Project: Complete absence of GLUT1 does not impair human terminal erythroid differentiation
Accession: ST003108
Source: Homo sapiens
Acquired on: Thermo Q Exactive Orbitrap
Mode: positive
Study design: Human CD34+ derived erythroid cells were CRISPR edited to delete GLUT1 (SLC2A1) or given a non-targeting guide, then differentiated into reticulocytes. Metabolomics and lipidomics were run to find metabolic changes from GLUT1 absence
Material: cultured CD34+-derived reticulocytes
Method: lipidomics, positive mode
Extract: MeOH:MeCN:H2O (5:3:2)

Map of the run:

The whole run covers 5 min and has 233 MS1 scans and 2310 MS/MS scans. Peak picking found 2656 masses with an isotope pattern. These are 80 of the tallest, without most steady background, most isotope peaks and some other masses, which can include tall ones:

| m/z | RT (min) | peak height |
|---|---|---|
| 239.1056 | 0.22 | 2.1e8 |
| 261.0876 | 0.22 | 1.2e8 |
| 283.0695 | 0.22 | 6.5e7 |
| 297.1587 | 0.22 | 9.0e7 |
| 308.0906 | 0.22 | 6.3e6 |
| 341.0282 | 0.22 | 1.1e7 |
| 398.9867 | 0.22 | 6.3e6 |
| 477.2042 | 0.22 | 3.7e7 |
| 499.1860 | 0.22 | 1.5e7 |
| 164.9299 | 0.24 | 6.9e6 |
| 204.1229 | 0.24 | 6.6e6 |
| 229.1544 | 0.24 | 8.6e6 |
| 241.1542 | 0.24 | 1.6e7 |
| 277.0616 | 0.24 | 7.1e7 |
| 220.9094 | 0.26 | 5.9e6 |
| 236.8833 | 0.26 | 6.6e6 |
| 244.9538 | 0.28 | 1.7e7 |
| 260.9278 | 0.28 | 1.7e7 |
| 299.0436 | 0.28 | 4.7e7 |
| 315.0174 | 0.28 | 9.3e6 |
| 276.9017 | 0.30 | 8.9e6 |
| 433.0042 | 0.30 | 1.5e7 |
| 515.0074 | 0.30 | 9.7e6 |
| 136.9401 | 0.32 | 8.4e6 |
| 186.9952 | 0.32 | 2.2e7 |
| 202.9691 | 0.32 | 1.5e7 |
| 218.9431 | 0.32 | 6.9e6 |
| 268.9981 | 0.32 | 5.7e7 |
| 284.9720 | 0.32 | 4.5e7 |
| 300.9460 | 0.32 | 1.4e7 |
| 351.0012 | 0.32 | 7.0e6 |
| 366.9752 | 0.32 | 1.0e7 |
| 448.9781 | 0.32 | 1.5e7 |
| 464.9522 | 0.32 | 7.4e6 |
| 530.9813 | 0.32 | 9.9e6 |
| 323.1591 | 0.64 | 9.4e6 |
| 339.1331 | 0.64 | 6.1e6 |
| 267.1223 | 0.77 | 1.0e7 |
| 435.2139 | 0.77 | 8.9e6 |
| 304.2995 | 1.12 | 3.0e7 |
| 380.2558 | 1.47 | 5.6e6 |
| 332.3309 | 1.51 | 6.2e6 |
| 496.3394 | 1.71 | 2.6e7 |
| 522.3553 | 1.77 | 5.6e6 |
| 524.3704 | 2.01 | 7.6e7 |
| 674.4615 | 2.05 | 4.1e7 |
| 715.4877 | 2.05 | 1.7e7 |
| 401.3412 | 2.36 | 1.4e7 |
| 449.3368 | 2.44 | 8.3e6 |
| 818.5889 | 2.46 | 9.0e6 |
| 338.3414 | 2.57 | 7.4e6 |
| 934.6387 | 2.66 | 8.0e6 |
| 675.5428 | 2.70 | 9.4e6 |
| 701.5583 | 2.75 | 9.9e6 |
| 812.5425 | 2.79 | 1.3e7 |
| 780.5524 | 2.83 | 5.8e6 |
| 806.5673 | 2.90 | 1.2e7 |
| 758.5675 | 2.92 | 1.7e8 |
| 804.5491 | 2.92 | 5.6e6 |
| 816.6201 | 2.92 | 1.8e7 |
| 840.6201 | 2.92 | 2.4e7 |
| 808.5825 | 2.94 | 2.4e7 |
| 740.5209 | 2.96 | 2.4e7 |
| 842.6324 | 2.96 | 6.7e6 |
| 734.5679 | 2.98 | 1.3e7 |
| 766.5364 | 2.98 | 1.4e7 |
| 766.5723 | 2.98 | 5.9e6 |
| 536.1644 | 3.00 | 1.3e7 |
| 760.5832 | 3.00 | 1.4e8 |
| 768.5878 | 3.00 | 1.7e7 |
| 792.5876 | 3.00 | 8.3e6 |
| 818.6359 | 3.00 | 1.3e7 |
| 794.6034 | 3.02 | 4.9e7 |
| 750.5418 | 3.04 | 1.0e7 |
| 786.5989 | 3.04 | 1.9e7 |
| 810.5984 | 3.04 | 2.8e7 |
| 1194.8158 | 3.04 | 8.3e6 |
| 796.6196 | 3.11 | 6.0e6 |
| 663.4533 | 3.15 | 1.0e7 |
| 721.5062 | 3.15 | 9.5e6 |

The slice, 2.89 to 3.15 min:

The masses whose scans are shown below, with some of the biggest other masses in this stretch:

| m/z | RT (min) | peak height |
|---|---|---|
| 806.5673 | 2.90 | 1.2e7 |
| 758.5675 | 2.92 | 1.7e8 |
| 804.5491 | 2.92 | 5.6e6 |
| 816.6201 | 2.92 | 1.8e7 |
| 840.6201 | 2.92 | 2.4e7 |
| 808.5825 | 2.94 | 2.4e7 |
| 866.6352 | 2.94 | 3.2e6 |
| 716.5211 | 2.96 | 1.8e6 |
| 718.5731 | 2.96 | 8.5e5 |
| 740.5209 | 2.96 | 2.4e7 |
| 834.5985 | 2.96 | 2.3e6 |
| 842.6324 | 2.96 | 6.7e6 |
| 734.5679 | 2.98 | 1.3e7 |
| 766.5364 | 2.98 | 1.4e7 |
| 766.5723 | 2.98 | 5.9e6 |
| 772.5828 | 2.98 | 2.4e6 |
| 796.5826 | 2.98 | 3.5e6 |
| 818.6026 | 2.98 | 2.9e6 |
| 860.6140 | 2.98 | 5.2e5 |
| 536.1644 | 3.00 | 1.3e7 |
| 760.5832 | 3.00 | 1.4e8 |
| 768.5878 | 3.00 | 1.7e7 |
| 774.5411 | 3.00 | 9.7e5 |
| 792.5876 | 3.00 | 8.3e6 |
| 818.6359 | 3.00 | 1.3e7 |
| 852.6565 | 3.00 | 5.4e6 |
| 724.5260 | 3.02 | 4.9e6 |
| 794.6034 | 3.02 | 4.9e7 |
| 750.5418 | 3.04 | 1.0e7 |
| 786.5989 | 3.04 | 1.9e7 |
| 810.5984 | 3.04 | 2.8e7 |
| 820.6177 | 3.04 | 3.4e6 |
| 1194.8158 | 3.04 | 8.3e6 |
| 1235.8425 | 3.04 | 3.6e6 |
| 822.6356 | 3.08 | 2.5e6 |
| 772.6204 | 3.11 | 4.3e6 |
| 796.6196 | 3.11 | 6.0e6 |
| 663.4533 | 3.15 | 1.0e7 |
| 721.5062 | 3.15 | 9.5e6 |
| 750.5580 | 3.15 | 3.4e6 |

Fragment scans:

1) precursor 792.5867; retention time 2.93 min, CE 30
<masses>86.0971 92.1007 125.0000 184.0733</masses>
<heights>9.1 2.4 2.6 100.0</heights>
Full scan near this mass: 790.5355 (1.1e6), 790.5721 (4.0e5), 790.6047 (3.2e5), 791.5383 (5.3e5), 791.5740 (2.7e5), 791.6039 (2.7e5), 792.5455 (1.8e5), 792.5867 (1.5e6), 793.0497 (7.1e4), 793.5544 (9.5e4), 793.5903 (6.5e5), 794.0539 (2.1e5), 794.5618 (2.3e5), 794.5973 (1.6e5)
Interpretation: ether phosphatidylcholine; PC O-38:6; C46H82NO7P; [M+H]+.
Peak assignments:
- 86.0971 C5H12N+
- 184.0733 C5H15NO4P+

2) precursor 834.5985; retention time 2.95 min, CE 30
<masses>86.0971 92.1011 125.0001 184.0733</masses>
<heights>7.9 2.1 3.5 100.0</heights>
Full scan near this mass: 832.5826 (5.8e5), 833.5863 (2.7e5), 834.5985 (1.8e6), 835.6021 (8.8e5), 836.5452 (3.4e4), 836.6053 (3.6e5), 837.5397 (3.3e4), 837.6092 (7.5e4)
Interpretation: [M+H]+ of PC 40:6, C48H84NO8P (rule-based lipid annotation).
Peak assignments:
- 86.0971 C5H12N+
- 184.0733 C5H15NO4P+

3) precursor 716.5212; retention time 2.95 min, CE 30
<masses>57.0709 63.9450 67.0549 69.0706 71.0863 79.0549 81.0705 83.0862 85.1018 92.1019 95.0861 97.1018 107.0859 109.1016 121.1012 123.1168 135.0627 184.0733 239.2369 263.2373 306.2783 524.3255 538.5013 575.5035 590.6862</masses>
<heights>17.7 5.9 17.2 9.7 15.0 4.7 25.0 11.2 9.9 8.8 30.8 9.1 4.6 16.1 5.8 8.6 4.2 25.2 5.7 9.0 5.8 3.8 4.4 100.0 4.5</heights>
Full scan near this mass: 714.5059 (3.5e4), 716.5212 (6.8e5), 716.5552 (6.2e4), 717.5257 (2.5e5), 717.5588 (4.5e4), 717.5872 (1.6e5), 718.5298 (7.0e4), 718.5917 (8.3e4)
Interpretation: Ion formula C39H75NO8P+; adduct and structure open. Estimated probability 1.00.
Peak assignments:
- 57.0709 C4H9+
- 67.0549 C5H7+
- 69.0706 C5H9+
- 71.0863 C5H11+
- 79.0549 C6H7+
- 81.0705 C6H9+
- 83.0862 C6H11+
- 85.1018 C6H13+
- 95.0861 C7H11+
- 97.1018 C7H13+
- 107.0859 C8H11+
- 109.1016 C8H13+
- 121.1012 C9H13+
- 123.1168 C9H15+
- 184.0733 C5H15NO4P+
- 239.2369 C16H31O+
- 263.2373 C18H31O+
- 538.5013 C37H64NO+
- 575.5035 C37H67O4+

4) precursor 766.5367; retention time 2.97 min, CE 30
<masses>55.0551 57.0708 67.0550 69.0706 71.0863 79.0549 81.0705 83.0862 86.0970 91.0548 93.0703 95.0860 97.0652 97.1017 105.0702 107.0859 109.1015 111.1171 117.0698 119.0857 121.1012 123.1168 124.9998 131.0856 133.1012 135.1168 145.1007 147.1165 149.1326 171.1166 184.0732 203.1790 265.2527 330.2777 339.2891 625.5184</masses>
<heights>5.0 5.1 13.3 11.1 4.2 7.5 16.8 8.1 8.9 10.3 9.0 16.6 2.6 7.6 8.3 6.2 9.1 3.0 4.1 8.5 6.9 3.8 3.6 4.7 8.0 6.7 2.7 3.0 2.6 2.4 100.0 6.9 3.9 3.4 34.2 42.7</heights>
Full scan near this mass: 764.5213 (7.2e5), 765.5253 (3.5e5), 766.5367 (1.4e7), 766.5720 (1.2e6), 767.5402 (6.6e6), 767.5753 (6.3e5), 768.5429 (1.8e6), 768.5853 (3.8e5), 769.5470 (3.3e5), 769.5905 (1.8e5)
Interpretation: Ion formula C43H77NO8P+; adduct and structure open. Estimated probability 0.93. Class: Glycerophospholipids.
Peak assignments:
- 55.0551 C4H7+
- 57.0708 C4H9+
- 67.0550 C5H7+
- 69.0706 C5H9+
- 71.0863 C5H11+
- 79.0549 C6H7+
- 81.0705 C6H9+
- 83.0862 C6H11+
- 86.0970 C5H12N+
- 91.0548 C7H7+
- 93.0703 C7H9+
- 95.0860 C7H11+
- 97.1017 C7H13+
- 105.0702 C8H9+
- 107.0859 C8H11+
- 109.1015 C8H13+
- 117.0698 C9H9+
- 119.0857 C9H11+
- 121.1012 C9H13+
- 131.0856 C10H11+
- 133.1012 C10H13+
- 135.1168 C10H15+
- 184.0732 C5H15NO4P+
- 203.1790 C15H23+

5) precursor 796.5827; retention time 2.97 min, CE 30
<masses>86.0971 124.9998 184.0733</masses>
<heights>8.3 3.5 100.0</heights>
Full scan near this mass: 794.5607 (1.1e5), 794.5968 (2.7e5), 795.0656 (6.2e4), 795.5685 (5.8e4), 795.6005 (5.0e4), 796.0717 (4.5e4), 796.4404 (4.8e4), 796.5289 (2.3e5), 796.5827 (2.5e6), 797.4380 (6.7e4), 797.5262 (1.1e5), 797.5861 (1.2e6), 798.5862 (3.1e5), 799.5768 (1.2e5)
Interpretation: Ion formula C45H83NO8P+; adduct and structure open. Estimated probability 1.00. Class: Glycerophospholipids.
Peak assignments:
- 86.0971 C5H12N+
- 184.0733 C5H15NO4P+

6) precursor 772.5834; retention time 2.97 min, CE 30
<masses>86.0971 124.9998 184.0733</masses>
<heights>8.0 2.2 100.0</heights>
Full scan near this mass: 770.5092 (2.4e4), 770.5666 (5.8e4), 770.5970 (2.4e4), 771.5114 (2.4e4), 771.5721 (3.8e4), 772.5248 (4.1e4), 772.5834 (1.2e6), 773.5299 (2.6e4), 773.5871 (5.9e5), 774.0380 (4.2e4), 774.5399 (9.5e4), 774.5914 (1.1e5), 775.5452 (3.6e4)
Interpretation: Ion formula C43H83NO8P+; adduct and structure open. Estimated probability 1.00. Class: Glycerophospholipids.
Peak assignments:
- 86.0971 C5H12N+
- 184.0733 C5H15NO4P+

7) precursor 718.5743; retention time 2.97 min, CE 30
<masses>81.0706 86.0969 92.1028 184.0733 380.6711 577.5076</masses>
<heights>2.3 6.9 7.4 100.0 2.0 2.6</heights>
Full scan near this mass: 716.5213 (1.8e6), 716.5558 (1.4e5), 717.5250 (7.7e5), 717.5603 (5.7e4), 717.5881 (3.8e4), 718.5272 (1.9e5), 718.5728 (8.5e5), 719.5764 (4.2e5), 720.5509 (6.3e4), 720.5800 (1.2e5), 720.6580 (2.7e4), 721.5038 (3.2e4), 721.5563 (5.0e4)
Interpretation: Level 3: PC O-32:1 | C40H80NO7P | [M+H]+.
Peak assignments:
- 86.0969 C5H12N+
- 184.0733 C5H15NO4P+

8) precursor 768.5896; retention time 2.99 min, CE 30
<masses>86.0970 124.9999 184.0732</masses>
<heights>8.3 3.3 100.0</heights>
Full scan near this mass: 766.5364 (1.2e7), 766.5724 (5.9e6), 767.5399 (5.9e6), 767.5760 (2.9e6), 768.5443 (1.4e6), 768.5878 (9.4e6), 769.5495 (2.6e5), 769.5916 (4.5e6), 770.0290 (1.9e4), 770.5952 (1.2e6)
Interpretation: ether phosphatidylcholine; PC O-36:4; C44H82NO7P; [M+H]+.
Peak assignments:
- 86.0970 C5H12N+
- 184.0732 C5H15NO4P+

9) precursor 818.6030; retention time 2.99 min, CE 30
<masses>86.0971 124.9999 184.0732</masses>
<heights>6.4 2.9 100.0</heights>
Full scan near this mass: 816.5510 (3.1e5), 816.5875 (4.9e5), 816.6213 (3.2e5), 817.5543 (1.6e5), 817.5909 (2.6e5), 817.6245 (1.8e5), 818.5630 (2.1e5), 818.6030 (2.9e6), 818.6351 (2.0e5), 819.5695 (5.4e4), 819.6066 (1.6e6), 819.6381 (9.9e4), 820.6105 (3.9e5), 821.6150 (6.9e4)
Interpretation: Lipid: PC O-40:7 (C48H84NO7P, [M+H]+).
Peak assignments:
- 86.0971 C5H12N+
- 184.0732 C5H15NO4P+

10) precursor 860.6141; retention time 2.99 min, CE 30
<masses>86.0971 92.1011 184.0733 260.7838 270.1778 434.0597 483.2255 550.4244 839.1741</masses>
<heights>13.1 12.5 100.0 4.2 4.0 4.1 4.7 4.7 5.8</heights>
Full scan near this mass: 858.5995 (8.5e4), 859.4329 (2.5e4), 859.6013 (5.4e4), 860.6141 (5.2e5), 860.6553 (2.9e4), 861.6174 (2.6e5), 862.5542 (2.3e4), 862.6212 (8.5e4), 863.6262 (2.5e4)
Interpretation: Lipid: PC 42:7 (C50H86NO8P, [M+H]+).
Peak assignments:
- 86.0971 C5H12N+
- 184.0733 C5H15NO4P+
- 550.4244 C29H61NO6P+

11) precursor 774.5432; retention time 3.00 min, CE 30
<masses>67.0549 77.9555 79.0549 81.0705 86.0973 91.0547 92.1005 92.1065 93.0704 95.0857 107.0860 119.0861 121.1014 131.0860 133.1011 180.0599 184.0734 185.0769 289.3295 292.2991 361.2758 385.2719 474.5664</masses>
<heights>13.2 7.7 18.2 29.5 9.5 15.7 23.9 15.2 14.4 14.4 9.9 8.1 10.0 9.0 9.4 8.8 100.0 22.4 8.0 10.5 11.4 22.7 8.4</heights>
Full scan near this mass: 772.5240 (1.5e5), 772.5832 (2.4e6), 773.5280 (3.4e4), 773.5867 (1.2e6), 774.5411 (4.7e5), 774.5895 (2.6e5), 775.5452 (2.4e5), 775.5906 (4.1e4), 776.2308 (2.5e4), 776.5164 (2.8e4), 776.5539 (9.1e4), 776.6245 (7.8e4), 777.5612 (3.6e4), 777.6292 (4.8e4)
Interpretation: Ion formula C45H77NO7P+; adduct and structure open. Estimated probability 1.00. Class: Glycerophospholipids.
Peak assignments:
- 67.0549 C5H7+
- 79.0549 C6H7+
- 81.0705 C6H9+
- 86.0973 C5H12N+
- 91.0547 C7H7+
- 93.0704 C7H9+
- 95.0857 C7H11+
- 107.0860 C8H11+
- 119.0861 C9H11+
- 121.1014 C9H13+
- 131.0860 C10H11+
- 133.1011 C10H13+
- 184.0734 C5H15NO4P+
- 361.2758 C23H37O3+
- 385.2719 C18H42O6P+

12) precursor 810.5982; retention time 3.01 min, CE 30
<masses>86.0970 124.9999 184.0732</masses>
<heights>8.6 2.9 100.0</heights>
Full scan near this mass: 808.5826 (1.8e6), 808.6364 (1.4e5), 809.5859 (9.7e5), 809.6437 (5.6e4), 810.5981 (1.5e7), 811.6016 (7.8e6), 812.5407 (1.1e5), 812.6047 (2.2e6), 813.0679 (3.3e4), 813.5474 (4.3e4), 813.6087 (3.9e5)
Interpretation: Likely formula C46H84NO8P ([M+H]+, ion C46H85NO8P+). Estimated probability 0.93. Class: Glycerophospholipids.
Peak assignments:
- 86.0970 C5H12N+
- 184.0732 C5H15NO4P+

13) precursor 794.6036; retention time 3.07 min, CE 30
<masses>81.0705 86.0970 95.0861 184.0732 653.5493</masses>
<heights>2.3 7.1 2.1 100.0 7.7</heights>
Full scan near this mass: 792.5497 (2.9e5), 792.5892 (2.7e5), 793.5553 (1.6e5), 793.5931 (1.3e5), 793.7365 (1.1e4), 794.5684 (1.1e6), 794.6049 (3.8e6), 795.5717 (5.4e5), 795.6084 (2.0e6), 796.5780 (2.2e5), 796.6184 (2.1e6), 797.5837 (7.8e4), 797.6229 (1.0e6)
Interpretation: ether phosphatidylcholine; PC O-38:5; C46H84NO7P; [M+H]+.
Peak assignments:
- 86.0970 C5H12N+
- 184.0732 C5H15NO4P+
- 653.5493 C36H78O7P+

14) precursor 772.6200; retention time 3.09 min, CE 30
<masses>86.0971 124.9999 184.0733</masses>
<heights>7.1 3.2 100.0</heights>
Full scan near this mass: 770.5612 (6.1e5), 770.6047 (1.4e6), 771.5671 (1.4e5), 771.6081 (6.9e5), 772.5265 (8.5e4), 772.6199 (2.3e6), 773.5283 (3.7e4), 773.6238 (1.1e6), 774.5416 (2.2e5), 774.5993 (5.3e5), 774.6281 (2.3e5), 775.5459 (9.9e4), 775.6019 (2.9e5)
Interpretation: [M+H]+ of PC O-36:2, C44H86NO7P (rule-based lipid annotation).
Peak assignments:
- 86.0971 C5H12N+
- 184.0733 C5H15NO4P+

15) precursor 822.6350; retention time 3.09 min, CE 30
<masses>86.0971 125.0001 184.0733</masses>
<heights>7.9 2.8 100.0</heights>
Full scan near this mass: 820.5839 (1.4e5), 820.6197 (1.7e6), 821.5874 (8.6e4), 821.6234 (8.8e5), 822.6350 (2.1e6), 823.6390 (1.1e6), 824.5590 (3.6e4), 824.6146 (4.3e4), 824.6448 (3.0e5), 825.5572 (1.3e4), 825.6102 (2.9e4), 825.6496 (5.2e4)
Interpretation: Level 3: PC O-40:5 | C48H88NO7P | [M+H]+. Sum composition; the individual chains are not resolved.
Peak assignments:
- 86.0971 C5H12N+
- 184.0733 C5H15NO4P+

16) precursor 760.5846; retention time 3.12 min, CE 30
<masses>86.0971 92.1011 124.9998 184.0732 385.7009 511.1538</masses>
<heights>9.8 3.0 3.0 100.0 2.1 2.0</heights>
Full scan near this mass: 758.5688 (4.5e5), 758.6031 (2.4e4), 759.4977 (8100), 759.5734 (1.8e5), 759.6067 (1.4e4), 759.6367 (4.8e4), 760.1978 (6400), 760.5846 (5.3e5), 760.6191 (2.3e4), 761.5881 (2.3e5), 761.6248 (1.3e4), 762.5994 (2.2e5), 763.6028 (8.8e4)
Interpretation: Lipid: PC 34:1 (C42H82NO8P, [M+H]+).
Peak assignments:
- 86.0971 C5H12N+
- 184.0732 C5H15NO4P+

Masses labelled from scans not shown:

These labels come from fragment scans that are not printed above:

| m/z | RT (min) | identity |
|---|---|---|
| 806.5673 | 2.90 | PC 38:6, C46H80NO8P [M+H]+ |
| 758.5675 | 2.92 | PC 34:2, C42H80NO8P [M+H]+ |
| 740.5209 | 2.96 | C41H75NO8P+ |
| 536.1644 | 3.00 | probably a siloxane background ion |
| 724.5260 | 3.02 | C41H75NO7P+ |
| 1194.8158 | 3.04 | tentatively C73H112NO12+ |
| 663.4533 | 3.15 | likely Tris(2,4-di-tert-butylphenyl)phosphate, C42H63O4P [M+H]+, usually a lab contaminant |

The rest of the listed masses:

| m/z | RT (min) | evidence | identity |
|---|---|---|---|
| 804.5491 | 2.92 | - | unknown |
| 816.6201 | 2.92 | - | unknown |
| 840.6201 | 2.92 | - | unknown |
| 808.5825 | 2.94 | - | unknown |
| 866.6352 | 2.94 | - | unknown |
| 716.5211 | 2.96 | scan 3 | C39H75NO8P+ |
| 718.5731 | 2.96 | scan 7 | PC O-32:1, C40H80NO7P [M+H]+ |
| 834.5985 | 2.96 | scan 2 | PC 40:6, C48H84NO8P [M+H]+ |
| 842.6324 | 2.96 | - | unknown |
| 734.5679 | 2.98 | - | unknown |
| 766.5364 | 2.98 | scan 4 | C43H77NO8P+ |
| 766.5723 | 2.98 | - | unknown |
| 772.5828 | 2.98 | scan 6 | C43H83NO8P+ |
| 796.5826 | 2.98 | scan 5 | C45H83NO8P+ |
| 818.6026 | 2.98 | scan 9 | PC O-40:7, C48H84NO7P [M+H]+ |
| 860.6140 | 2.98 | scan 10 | PC 42:7, C50H86NO8P [M+H]+ |
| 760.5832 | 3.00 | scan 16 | PC 34:1, C42H82NO8P [M+H]+ |
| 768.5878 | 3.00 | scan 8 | PC O-36:4, C44H82NO7P [M+H]+ |
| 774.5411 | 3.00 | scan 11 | C45H77NO7P+ |
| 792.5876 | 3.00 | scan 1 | PC O-38:6, C46H82NO7P [M+H]+ |
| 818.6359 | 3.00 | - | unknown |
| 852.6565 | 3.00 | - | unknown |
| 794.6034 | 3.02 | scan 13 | PC O-38:5, C46H84NO7P [M+H]+ |
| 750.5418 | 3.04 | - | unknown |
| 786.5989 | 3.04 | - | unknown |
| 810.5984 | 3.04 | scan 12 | probably C46H84NO8P [M+H]+ |
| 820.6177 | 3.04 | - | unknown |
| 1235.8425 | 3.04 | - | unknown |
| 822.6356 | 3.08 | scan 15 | PC O-40:5, C48H88NO7P [M+H]+ |
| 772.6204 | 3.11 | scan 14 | PC O-36:2, C44H86NO7P [M+H]+ |
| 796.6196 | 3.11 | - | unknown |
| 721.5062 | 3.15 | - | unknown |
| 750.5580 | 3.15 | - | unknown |